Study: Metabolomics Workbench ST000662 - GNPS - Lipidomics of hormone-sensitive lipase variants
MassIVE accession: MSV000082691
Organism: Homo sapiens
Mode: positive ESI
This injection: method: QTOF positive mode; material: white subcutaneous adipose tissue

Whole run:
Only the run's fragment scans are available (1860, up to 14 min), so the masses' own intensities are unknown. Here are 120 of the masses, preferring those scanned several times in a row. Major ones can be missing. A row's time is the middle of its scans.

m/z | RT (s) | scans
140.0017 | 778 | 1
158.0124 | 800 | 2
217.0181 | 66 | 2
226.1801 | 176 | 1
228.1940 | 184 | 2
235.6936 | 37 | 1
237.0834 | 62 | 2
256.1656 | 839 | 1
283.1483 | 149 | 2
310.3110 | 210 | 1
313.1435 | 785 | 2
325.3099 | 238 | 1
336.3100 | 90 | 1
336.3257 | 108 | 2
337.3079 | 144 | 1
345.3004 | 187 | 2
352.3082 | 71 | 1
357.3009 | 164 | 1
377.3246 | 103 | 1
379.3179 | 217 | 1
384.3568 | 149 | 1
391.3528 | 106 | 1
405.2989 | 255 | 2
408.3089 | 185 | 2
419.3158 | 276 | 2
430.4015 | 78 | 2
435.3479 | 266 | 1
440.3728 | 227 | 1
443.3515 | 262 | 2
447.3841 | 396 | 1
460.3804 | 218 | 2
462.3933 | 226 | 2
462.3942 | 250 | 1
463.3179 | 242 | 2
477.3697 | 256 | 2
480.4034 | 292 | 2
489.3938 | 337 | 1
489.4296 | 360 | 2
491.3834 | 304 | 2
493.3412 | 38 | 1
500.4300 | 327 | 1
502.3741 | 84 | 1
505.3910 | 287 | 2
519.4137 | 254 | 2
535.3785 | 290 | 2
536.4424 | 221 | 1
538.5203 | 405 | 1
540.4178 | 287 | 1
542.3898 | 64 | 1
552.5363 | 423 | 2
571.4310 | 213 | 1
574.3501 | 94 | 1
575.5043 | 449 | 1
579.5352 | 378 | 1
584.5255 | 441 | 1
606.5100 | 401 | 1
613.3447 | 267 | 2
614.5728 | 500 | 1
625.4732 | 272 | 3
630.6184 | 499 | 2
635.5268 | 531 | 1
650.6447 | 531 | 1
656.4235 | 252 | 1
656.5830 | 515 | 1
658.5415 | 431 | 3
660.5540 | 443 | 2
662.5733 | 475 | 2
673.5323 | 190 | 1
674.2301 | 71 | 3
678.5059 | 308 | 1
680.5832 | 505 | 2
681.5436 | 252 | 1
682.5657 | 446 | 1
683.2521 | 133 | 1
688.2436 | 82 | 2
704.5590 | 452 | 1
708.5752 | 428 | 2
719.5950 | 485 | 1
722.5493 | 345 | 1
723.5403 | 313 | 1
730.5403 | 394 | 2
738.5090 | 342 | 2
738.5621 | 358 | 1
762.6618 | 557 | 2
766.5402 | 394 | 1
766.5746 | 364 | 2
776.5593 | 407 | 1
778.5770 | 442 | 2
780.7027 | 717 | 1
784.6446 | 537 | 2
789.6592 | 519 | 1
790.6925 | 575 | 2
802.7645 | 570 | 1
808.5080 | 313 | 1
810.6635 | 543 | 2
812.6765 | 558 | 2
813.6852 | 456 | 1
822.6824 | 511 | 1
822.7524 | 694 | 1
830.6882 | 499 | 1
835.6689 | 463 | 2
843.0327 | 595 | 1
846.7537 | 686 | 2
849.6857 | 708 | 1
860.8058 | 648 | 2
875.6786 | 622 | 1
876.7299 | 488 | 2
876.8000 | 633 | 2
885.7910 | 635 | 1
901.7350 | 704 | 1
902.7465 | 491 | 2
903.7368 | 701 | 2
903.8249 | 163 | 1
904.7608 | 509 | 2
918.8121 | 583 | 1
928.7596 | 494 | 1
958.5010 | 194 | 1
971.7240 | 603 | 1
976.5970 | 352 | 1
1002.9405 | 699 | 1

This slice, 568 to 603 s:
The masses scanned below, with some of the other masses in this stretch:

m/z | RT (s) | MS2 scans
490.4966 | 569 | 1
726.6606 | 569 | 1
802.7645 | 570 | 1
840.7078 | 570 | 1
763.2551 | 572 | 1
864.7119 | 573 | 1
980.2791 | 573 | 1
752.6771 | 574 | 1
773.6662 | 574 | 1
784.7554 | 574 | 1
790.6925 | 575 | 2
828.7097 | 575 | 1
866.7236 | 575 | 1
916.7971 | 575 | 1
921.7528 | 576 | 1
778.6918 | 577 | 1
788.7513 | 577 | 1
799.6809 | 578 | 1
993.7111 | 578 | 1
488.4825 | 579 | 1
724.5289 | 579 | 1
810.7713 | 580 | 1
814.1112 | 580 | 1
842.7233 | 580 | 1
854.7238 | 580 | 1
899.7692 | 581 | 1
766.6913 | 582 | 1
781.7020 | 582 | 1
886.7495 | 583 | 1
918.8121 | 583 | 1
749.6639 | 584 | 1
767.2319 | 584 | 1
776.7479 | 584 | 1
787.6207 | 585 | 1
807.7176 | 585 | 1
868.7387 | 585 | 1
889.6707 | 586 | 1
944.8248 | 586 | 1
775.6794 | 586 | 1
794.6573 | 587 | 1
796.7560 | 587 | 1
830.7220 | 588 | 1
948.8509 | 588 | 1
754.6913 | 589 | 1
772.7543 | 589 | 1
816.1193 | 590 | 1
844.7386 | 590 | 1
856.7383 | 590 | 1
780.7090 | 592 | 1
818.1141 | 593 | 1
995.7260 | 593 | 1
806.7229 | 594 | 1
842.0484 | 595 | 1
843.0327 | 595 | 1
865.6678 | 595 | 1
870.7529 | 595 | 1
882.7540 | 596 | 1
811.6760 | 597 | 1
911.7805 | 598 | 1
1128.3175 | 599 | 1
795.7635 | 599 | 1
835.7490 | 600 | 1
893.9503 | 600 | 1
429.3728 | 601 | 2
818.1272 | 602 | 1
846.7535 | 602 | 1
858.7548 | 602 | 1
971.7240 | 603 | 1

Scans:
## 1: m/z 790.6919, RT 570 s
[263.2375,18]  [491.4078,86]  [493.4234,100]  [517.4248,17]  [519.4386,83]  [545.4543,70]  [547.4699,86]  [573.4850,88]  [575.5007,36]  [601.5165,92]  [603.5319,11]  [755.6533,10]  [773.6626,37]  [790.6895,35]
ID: Level 3: TG 46:3 | C49H88O6 | [M+NH4]+.
Peak formulas, by exact mass:
  m/z 263.2375 C18H31O+
  m/z 517.4248 C33H57O4+
  m/z 755.6533 C49H87O5+ loss of H2O + NH3
  m/z 790.6895 precursor

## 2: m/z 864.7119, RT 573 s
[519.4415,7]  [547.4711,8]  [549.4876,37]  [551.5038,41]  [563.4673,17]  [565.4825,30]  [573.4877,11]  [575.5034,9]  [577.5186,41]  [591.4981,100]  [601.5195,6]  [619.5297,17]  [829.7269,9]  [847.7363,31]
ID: Ion formula probably C55H94NO6+.
Peak formulas, by exact mass:
  m/z 519.4415 C33H59O4+
  m/z 547.4711 C35H63O4+
  m/z 549.4876 C35H65O4+
  m/z 551.5038 C35H67O4+
  m/z 563.4673 C35H63O5+
  m/z 565.4825 C35H65O5+
  m/z 573.4877 C37H65O4+
  m/z 575.5034 C37H67O4+
  m/z 577.5186 C37H69O4+
  m/z 591.4981 C37H67O5+
  m/z 601.5195 C39H69O4+
  m/z 619.5297 C39H71O5+

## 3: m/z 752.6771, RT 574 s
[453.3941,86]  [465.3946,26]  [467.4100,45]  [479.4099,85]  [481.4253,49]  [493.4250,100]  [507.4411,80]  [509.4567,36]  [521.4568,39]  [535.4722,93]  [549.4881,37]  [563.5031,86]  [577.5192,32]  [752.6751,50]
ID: [M+NH4]+ of TG 43:1, C46H86O6 (rule-based lipid annotation).
Peak formulas, by exact mass:
  m/z 453.3941 C28H53O4+
  m/z 465.3946 C29H53O4+
  m/z 467.4100 C29H55O4+
  m/z 479.4099 C30H55O4+
  m/z 481.4253 C30H57O4+
  m/z 493.4250 C31H57O4+
  m/z 507.4411 C32H59O4+
  m/z 509.4567 C32H61O4+
  m/z 521.4568 C33H61O4+
  m/z 535.4722 C34H63O4+
  m/z 549.4881 C35H65O4+
  m/z 563.5031 C36H67O4+
  m/z 577.5192 C37H69O4+
  m/z 752.6751 precursor

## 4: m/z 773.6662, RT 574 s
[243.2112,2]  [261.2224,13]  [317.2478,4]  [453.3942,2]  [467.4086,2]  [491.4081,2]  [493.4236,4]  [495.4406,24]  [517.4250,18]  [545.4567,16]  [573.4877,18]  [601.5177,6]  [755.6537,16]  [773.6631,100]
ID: Elutes with scan 1, and the two masses fit one molecule, C49H88O6, as [M+NH4]+ there and [M+H]+ here. So this ion is probably C49H89O6+.
Peak formulas, by exact mass:
  m/z 243.2112 C18H27+
  m/z 261.2224 C18H29O+
  m/z 317.2478 C21H33O2+
  m/z 453.3942 C28H53O4+
  m/z 467.4086 C29H55O4+
  m/z 491.4081 C31H55O4+
  m/z 493.4236 C31H57O4+
  m/z 495.4406 C31H59O4+
  m/z 517.4250 C33H57O4+
  m/z 545.4567 C35H61O4+
  m/z 573.4877 C37H65O4+
  m/z 601.5177 C39H69O4+
  m/z 755.6537 C49H87O5+ loss of H2O
  m/z 773.6631 precursor

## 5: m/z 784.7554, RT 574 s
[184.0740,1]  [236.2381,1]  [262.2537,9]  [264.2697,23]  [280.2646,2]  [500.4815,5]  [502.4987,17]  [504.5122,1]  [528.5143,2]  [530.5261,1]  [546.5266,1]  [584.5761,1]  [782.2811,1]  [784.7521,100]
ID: Ion formula probably C52H98NO3+. Another ion of the same compound would help confirm this. (p = 0.68).
Peak formulas, by exact mass:
  m/z 236.2381 C16H30N+
  m/z 262.2537 C18H32N+
  m/z 264.2697 C18H34N+
  m/z 280.2646 C18H34NO+
  m/z 500.4815 C34H62NO+
  m/z 502.4987 C34H64NO+
  m/z 528.5143 C36H66NO+
  m/z 784.7521 precursor

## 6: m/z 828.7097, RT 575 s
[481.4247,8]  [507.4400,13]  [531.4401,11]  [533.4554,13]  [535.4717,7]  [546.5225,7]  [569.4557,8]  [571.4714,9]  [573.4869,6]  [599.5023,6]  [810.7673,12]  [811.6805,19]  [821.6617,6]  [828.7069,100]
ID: The ion is C52H94NO6+. (p = 0.97). Class: Glycerolipids.
Peak formulas, by exact mass:
  m/z 481.4247 C30H57O4+
  m/z 507.4400 C32H59O4+
  m/z 531.4401 C34H59O4+
  m/z 533.4554 C34H61O4+
  m/z 535.4717 C34H63O4+
  m/z 569.4557 C37H61O4+
  m/z 571.4714 C37H63O4+
  m/z 573.4869 C37H65O4+
  m/z 599.5023 C39H67O4+
  m/z 811.6805 C52H91O6+ loss of NH3
  m/z 828.7069 precursor

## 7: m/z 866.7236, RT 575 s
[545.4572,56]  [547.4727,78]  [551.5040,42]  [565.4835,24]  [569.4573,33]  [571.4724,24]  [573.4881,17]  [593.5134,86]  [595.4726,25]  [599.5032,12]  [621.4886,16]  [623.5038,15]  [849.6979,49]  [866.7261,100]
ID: Level 3: TG 52:7 | C55H92O6 | [M+NH4]+. Sum composition; the individual chains are not resolved.
Peak formulas, by exact mass:
  m/z 545.4572 C35H61O4+
  m/z 547.4727 C35H63O4+
  m/z 551.5040 C35H67O4+
  m/z 565.4835 C35H65O5+
  m/z 569.4573 C37H61O4+
  m/z 571.4724 C37H63O4+
  m/z 573.4881 C37H65O4+
  m/z 593.5134 C37H69O5+
  m/z 595.4726 C39H63O4+
  m/z 599.5032 C39H67O4+
  m/z 621.4886 C41H65O4+
  m/z 623.5038 C41H67O4+
  m/z 849.6979 C55H93O6+ loss of NH3
  m/z 866.7261 precursor

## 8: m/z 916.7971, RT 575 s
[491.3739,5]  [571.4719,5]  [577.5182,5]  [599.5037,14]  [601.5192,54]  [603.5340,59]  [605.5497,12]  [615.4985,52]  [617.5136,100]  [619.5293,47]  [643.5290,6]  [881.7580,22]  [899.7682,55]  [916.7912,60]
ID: Level 4: C57H102O7 | [M+NH4]+.
Peak formulas, by exact mass:
  m/z 491.3739 C30H51O5+
  m/z 571.4719 C37H63O4+
  m/z 577.5182 C37H69O4+
  m/z 599.5037 C39H67O4+
  m/z 601.5192 C39H69O4+
  m/z 603.5340 C39H71O4+
  m/z 605.5497 C39H73O4+
  m/z 615.4985 C39H67O5+
  m/z 617.5136 C39H69O5+
  m/z 619.5293 C39H71O5+
  m/z 643.5290 C41H71O5+
  m/z 881.7580 C57H101O6+ loss of H2O + NH3
  m/z 899.7682 C57H103O7+ loss of NH3
  m/z 916.7912 precursor

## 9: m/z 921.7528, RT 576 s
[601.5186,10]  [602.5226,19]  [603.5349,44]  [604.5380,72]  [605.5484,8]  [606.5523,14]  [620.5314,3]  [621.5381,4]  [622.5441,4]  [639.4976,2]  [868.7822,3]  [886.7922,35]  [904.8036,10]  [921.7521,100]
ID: Appears at about the same time as scan 8, and the two masses fit one molecule, C57H102O7, as [M+NH4]+ there and [M+Na]+ here. The ion is then C57H102NaO7+.

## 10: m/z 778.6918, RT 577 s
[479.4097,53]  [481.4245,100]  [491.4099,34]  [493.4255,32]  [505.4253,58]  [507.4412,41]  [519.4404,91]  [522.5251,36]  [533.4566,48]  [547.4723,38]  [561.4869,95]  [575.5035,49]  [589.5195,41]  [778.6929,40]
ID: The ion is C48H92NO6+. (p = 1.00).
Peak formulas, by exact mass:
  m/z 479.4097 C30H55O4+
  m/z 481.4245 C30H57O4+
  m/z 491.4099 C31H55O4+
  m/z 493.4255 C31H57O4+
  m/z 505.4253 C32H57O4+
  m/z 507.4412 C32H59O4+
  m/z 519.4404 C33H59O4+
  m/z 522.5251 C34H68NO2+
  m/z 533.4566 C34H61O4+
  m/z 547.4723 C35H63O4+
  m/z 561.4869 C36H65O4+
  m/z 575.5035 C37H67O4+
  m/z 589.5195 C38H69O4+
  m/z 778.6929 precursor

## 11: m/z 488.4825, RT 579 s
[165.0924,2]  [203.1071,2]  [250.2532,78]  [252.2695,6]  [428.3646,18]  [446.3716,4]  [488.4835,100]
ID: Probably Cer 33:1;O2, C33H65NO3, as [M+H-2H2O]+. (p = 0.85).
Peak formulas, by exact mass:
  m/z 250.2532 C17H32N+
  m/z 252.2695 C17H34N+
  m/z 488.4835 precursor

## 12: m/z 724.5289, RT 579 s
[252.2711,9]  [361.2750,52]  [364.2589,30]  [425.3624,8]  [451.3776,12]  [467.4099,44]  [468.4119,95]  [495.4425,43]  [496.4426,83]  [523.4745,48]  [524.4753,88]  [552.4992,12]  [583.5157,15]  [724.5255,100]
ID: A weak lead: PE O-36:5, C41H74NO7P, [M+H]+. (p = 0.56).
Peak formulas, by exact mass:
  m/z 361.2750 C23H37O3+
  m/z 425.3624 C26H49O4+
  m/z 451.3776 C28H51O4+
  m/z 467.4099 C29H55O4+
  m/z 495.4425 C31H59O4+
  m/z 523.4745 C33H63O4+
  m/z 552.4992 C34H66NO4+
  m/z 724.5255 precursor

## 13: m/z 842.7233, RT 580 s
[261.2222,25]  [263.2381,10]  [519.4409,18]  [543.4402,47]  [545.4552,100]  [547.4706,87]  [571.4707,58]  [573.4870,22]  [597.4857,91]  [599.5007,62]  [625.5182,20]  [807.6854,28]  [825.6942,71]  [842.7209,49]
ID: Lipid: TG 50:5 (C53H92O6, [M+NH4]+).
Peak formulas, by exact mass:
  m/z 261.2222 C18H29O+
  m/z 263.2381 C18H31O+
  m/z 519.4409 C33H59O4+
  m/z 543.4402 C35H59O4+
  m/z 545.4552 C35H61O4+
  m/z 547.4706 C35H63O4+
  m/z 571.4707 C37H63O4+
  m/z 573.4870 C37H65O4+
  m/z 625.5182 C41H69O4+
  m/z 807.6854 C53H91O5+ loss of H2O + NH3
  m/z 825.6942 C53H93O6+ loss of NH3
  m/z 842.7209 precursor

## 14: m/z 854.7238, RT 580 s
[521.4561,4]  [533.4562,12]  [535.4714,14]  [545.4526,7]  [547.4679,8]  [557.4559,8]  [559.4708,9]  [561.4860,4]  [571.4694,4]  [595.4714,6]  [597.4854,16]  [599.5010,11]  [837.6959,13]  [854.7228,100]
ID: [M+NH4]+ of TG 51:6, C54H92O6 (rule-based lipid annotation).
Peak formulas, by exact mass:
  m/z 521.4561 C33H61O4+
  m/z 533.4562 C34H61O4+
  m/z 535.4714 C34H63O4+
  m/z 557.4559 C36H61O4+
  m/z 559.4708 C36H63O4+
  m/z 561.4860 C36H65O4+
  m/z 595.4714 C39H63O4+
  m/z 837.6959 C54H93O6+ loss of NH3
  m/z 854.7228 precursor

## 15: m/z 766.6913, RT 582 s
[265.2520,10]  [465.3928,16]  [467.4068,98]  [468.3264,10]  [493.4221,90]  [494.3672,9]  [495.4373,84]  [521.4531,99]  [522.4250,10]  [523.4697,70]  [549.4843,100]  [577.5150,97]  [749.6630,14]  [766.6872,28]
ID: Lipid: TG 44:1 (C47H88O6, [M+NH4]+).
Peak formulas, by exact mass:
  m/z 265.2520 C18H33O+
  m/z 465.3928 C29H53O4+
  m/z 749.6630 C47H89O6+ loss of NH3
  m/z 766.6872 precursor

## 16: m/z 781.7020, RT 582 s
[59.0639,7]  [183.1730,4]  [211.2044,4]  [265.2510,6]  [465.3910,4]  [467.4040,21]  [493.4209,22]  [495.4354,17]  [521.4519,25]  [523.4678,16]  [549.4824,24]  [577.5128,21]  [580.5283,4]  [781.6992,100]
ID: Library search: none. Formula: undetermined.

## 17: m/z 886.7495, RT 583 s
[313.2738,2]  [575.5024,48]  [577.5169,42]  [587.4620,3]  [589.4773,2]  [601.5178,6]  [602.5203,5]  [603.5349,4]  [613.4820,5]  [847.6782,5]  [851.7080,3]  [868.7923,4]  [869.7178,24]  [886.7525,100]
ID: Ion formula probably C55H100NO7+.

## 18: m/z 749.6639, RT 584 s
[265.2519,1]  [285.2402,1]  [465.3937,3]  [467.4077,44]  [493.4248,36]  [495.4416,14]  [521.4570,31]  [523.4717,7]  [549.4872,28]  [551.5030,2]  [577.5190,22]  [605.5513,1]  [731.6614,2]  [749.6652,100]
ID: Appears at about the same time as scan 15, and the two masses fit one molecule, C47H88O6, as [M+NH4]+ there and [M+H]+ here. The ion is then C47H89O6+.
Peak formulas, by exact mass:
  m/z 465.3937 C29H53O4+
  m/z 493.4248 C31H57O4+
  m/z 495.4416 C31H59O4+
  m/z 521.4570 C33H61O4+
  m/z 523.4717 C33H63O4+
  m/z 549.4872 C35H65O4+
  m/z 551.5030 C35H67O4+
  m/z 577.5190 C37H69O4+
  m/z 731.6614 C47H87O5+ loss of H2O
  m/z 749.6652 precursor

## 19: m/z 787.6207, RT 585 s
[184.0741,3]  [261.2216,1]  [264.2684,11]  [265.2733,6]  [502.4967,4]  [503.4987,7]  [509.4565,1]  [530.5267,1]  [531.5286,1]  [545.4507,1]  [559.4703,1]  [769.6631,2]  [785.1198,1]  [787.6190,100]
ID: Appears at about the same time as scan 15, and the two masses fit one molecule, C47H88O6, as [M+NH4]+ there and [M+K]+ here. The ion is then C47H88KO6+.

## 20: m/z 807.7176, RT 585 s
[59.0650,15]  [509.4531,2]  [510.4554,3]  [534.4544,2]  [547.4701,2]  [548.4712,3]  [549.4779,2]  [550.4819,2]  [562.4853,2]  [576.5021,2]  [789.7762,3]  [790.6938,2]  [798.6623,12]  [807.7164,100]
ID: Ion formula probably C49H95N2O6+. Another ion of the same compound would help confirm this.

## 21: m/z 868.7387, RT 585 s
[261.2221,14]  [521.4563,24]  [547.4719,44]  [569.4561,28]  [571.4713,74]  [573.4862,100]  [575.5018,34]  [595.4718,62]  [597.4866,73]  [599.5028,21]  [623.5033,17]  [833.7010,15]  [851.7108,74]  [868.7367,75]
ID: Level 3: TG 52:6 | C55H94O6 | [M+NH4]+.
Peak formulas, by exact mass:
  m/z 261.2221 C18H29O+
  m/z 521.4563 C33H61O4+
  m/z 547.4719 C35H63O4+
  m/z 569.4561 C37H61O4+
  m/z 571.4713 C37H63O4+
  m/z 573.4862 C37H65O4+
  m/z 575.5018 C37H67O4+
  m/z 595.4718 C39H63O4+
  m/z 597.4866 C39H65O4+
  m/z 599.5028 C39H67O4+
  m/z 623.5033 C41H67O4+
  m/z 833.7010 C55H93O5+ loss of H2O + NH3
  m/z 851.7108 C55H95O6+ loss of NH3
  m/z 868.7367 precursor

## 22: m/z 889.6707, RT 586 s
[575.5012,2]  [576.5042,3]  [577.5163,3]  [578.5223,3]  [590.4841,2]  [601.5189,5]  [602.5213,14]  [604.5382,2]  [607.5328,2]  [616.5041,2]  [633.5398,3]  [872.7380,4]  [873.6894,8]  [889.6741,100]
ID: Comes out with scan 21, and together they fit one molecule, C55H94O6, as [M+NH4]+ there and [M+K]+ here. That would make the ion C55H94KO6+.
Peak formulas, by exact mass:
  m/z 576.5042 C39H69K+•
  m/z 578.5223 C39H71K+•
  m/z 590.4841 C39H67KO+•
  m/z 601.5189 C39H69O4+
  m/z 602.5213 C41H71K+•
  m/z 604.5382 C41H73K+•
  m/z 607.5328 C38H71O5+
  m/z 616.5041 C39H68O5+•
  m/z 633.5398 C42H74KO+
  m/z 889.6741 precursor

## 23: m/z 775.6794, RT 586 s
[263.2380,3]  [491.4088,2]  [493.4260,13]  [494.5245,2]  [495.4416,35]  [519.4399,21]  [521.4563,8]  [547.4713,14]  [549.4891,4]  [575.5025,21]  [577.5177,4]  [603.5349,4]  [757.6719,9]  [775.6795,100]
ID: C49H91O6+; most likely C49H90O6 as [M+H]+. No structure assigned. (p = 0.99).
Peak formulas, by exact mass:
  m/z 263.2380 C18H31O+
  m/z 491.4088 C31H55O4+
  m/z 493.4260 C31H57O4+
  m/z 495.4416 C31H59O4+
  m/z 519.4399 C33H59O4+
  m/z 521.4563 C33H61O4+
  m/z 547.4713 C35H63O4+
  m/z 549.4891 C35H65O4+
  m/z 575.5025 C37H67O4+
  m/z 577.5177 C37H69O4+
  m/z 603.5349 C39H71O4+
  m/z 757.6719 C49H89O5+ loss of H2O
  m/z 775.6795 precursor

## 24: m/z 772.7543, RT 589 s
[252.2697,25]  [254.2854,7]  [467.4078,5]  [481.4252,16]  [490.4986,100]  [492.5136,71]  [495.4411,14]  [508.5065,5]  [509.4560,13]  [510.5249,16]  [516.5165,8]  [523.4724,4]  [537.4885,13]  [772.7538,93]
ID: A weak lead: Cer 51:3;O2, C51H97NO3, [M+H]+. (p = 0.62).
Peak formulas, by exact mass:
  m/z 252.2697 C17H34N+
  m/z 254.2854 C17H36N+
  m/z 490.4986 C33H64NO+
  m/z 492.5136 C33H66NO+
  m/z 510.5249 C33H68NO2+
  m/z 516.5165 C35H66NO+
  m/z 772.7538 precursor

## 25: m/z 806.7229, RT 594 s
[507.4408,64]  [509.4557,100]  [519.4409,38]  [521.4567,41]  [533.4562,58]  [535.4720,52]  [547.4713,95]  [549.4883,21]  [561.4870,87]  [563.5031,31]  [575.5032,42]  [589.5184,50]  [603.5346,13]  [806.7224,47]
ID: Level 3: TG 47:2 | C50H92O6 | [M+NH4]+.
Peak formulas, by exact mass:
  m/z 507.4408 C32H59O4+
  m/z 509.4557 C32H61O4+
  m/z 519.4409 C33H59O4+
  m/z 521.4567 C33H61O4+
  m/z 533.4562 C34H61O4+
  m/z 535.4720 C34H63O4+
  m/z 547.4713 C35H63O4+
  m/z 549.4883 C35H65O4+
  m/z 561.4870 C36H65O4+
  m/z 563.5031 C36H67O4+
  m/z 575.5032 C37H67O4+
  m/z 589.5184 C38H69O4+
  m/z 603.5346 C39H71O4+
  m/z 806.7224 precursor

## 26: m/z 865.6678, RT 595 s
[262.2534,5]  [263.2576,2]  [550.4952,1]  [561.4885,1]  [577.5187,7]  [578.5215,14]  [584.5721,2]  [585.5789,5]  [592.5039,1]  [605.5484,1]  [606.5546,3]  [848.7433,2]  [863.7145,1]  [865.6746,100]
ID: Ion formula probably C53H94KO6+.
Peak formulas, by exact mass:
  m/z 561.4885 C36H65O4+
  m/z 577.5187 C37H69O4+
  m/z 578.5215 C39H71K+•
  m/z 605.5484 C39H73O4+
  m/z 606.5546 C41H75K+•
  m/z 865.6746 precursor

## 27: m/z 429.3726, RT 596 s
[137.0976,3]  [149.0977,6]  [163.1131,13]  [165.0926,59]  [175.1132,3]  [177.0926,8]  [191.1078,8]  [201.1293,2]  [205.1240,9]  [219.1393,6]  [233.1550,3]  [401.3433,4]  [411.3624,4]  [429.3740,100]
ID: The ion is C29H49O2+.

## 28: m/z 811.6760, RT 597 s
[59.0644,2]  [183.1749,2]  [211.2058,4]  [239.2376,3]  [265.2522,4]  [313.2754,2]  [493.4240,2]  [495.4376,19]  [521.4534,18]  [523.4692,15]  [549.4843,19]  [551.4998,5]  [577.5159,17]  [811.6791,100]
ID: Comes out with scan 25, and together they fit one molecule, C50H92O6, as [M+NH4]+ there and [M+Na]+ here. Without that clue: Ion formula probably C52H91O6+. This scan alone may not settle the call.

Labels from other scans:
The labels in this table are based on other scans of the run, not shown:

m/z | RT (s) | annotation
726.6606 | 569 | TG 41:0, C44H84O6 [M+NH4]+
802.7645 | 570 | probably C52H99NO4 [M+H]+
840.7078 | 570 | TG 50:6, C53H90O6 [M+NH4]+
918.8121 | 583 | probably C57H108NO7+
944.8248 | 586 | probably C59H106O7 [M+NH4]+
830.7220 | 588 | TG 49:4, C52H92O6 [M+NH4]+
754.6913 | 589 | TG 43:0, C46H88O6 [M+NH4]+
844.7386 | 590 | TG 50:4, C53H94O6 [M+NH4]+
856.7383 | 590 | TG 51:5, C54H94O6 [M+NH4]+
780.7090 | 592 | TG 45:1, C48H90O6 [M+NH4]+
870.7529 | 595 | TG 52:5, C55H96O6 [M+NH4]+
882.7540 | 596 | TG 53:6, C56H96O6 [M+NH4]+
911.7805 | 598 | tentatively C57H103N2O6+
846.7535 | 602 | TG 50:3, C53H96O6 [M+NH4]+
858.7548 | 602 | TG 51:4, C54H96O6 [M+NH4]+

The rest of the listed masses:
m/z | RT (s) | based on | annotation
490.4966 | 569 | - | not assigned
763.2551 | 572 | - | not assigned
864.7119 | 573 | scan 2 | tentatively C55H94NO6+
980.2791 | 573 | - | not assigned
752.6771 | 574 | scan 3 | TG 43:1, C46H86O6 [M+NH4]+
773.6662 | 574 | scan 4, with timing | probably [M+H]+ of the molecule that gives 790.6925 (TG 46:3)
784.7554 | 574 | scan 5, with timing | probably [M+H-H2O]+ of the molecule that gives 802.7645 (C52H99NO4)
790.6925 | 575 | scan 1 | TG 46:3, C49H88O6 [M+NH4]+
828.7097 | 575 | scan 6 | C52H94NO6+
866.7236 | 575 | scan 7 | TG 52:7, C55H92O6 [M+NH4]+
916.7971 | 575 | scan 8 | probably C57H102O7 [M+NH4]+
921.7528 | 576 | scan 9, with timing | probably [M+Na]+ of the molecule that gives 916.7971 (C57H102O7)
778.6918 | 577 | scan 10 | C48H92NO6+
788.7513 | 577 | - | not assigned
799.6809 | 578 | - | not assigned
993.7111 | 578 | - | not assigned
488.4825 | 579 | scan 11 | likely Cer 33:1;O2, C33H65NO3 [M+H-2H2O]+
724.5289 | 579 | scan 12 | tentatively PE O-36:5, C41H74NO7P [M+H]+
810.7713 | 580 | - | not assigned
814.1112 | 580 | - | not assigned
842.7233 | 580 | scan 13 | TG 50:5, C53H92O6 [M+NH4]+
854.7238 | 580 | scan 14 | TG 51:6, C54H92O6 [M+NH4]+
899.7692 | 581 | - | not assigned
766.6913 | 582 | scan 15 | TG 44:1, C47H88O6 [M+NH4]+
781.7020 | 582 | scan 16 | not assigned
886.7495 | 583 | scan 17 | tentatively C55H100NO7+
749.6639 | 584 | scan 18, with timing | probably [M+H]+ of the molecule that gives 766.6913 (TG 44:1)
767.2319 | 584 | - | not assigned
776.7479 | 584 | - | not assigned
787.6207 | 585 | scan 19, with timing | probably [M+K]+ of the molecule that gives 766.6913 (TG 44:1)
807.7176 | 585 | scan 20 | tentatively C49H95N2O6+
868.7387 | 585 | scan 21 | TG 52:6, C55H94O6 [M+NH4]+
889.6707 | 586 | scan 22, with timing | probably [M+K]+ of the molecule that gives 868.7387 (TG 52:6)
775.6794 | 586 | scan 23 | probably C49H90O6 [M+H]+
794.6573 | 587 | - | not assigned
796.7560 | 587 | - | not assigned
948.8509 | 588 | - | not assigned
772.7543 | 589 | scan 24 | tentatively Cer 51:3;O2, C51H97NO3 [M+H]+
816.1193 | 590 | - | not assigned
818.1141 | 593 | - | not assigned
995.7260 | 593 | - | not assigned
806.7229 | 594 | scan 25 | TG 47:2, C50H92O6 [M+NH4]+
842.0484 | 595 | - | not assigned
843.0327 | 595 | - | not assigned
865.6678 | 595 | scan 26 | tentatively C53H94KO6+
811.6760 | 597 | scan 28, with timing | tentatively C52H91O6+, though it may just be [M+Na]+ of the molecule that gives 806.7229 (TG 47:2)
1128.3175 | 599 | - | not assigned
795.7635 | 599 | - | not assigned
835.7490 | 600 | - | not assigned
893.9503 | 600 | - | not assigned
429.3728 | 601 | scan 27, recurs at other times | probably C29H49O2+ (perhaps background, or a peak's tail)
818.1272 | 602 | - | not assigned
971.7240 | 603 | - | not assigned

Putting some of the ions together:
- At 570 s, 2 masses probably come from one molecule, C52H99NO4: 802.7645 [M+H]+ and 784.7554 [M+H-H2O]+.
- At 575 s, 2 masses probably come from one molecule, TG 46:3 (C49H88O6): 790.6925 [M+NH4]+ and 773.6662 [M+H]+.
- At 575 s, 2 masses probably come from one molecule, C57H102O7: 916.7971 [M+NH4]+ and 921.7528 [M+Na]+.
- At 582 s, 3 masses probably come from one molecule, TG 44:1 (C47H88O6): 766.6913 [M+NH4]+, 749.6639 [M+H]+ and 787.6207 [M+K]+.
- At 585 s, 2 masses probably come from one molecule, TG 52:6 (C55H94O6): 868.7387 [M+NH4]+ and 889.6707 [M+K]+.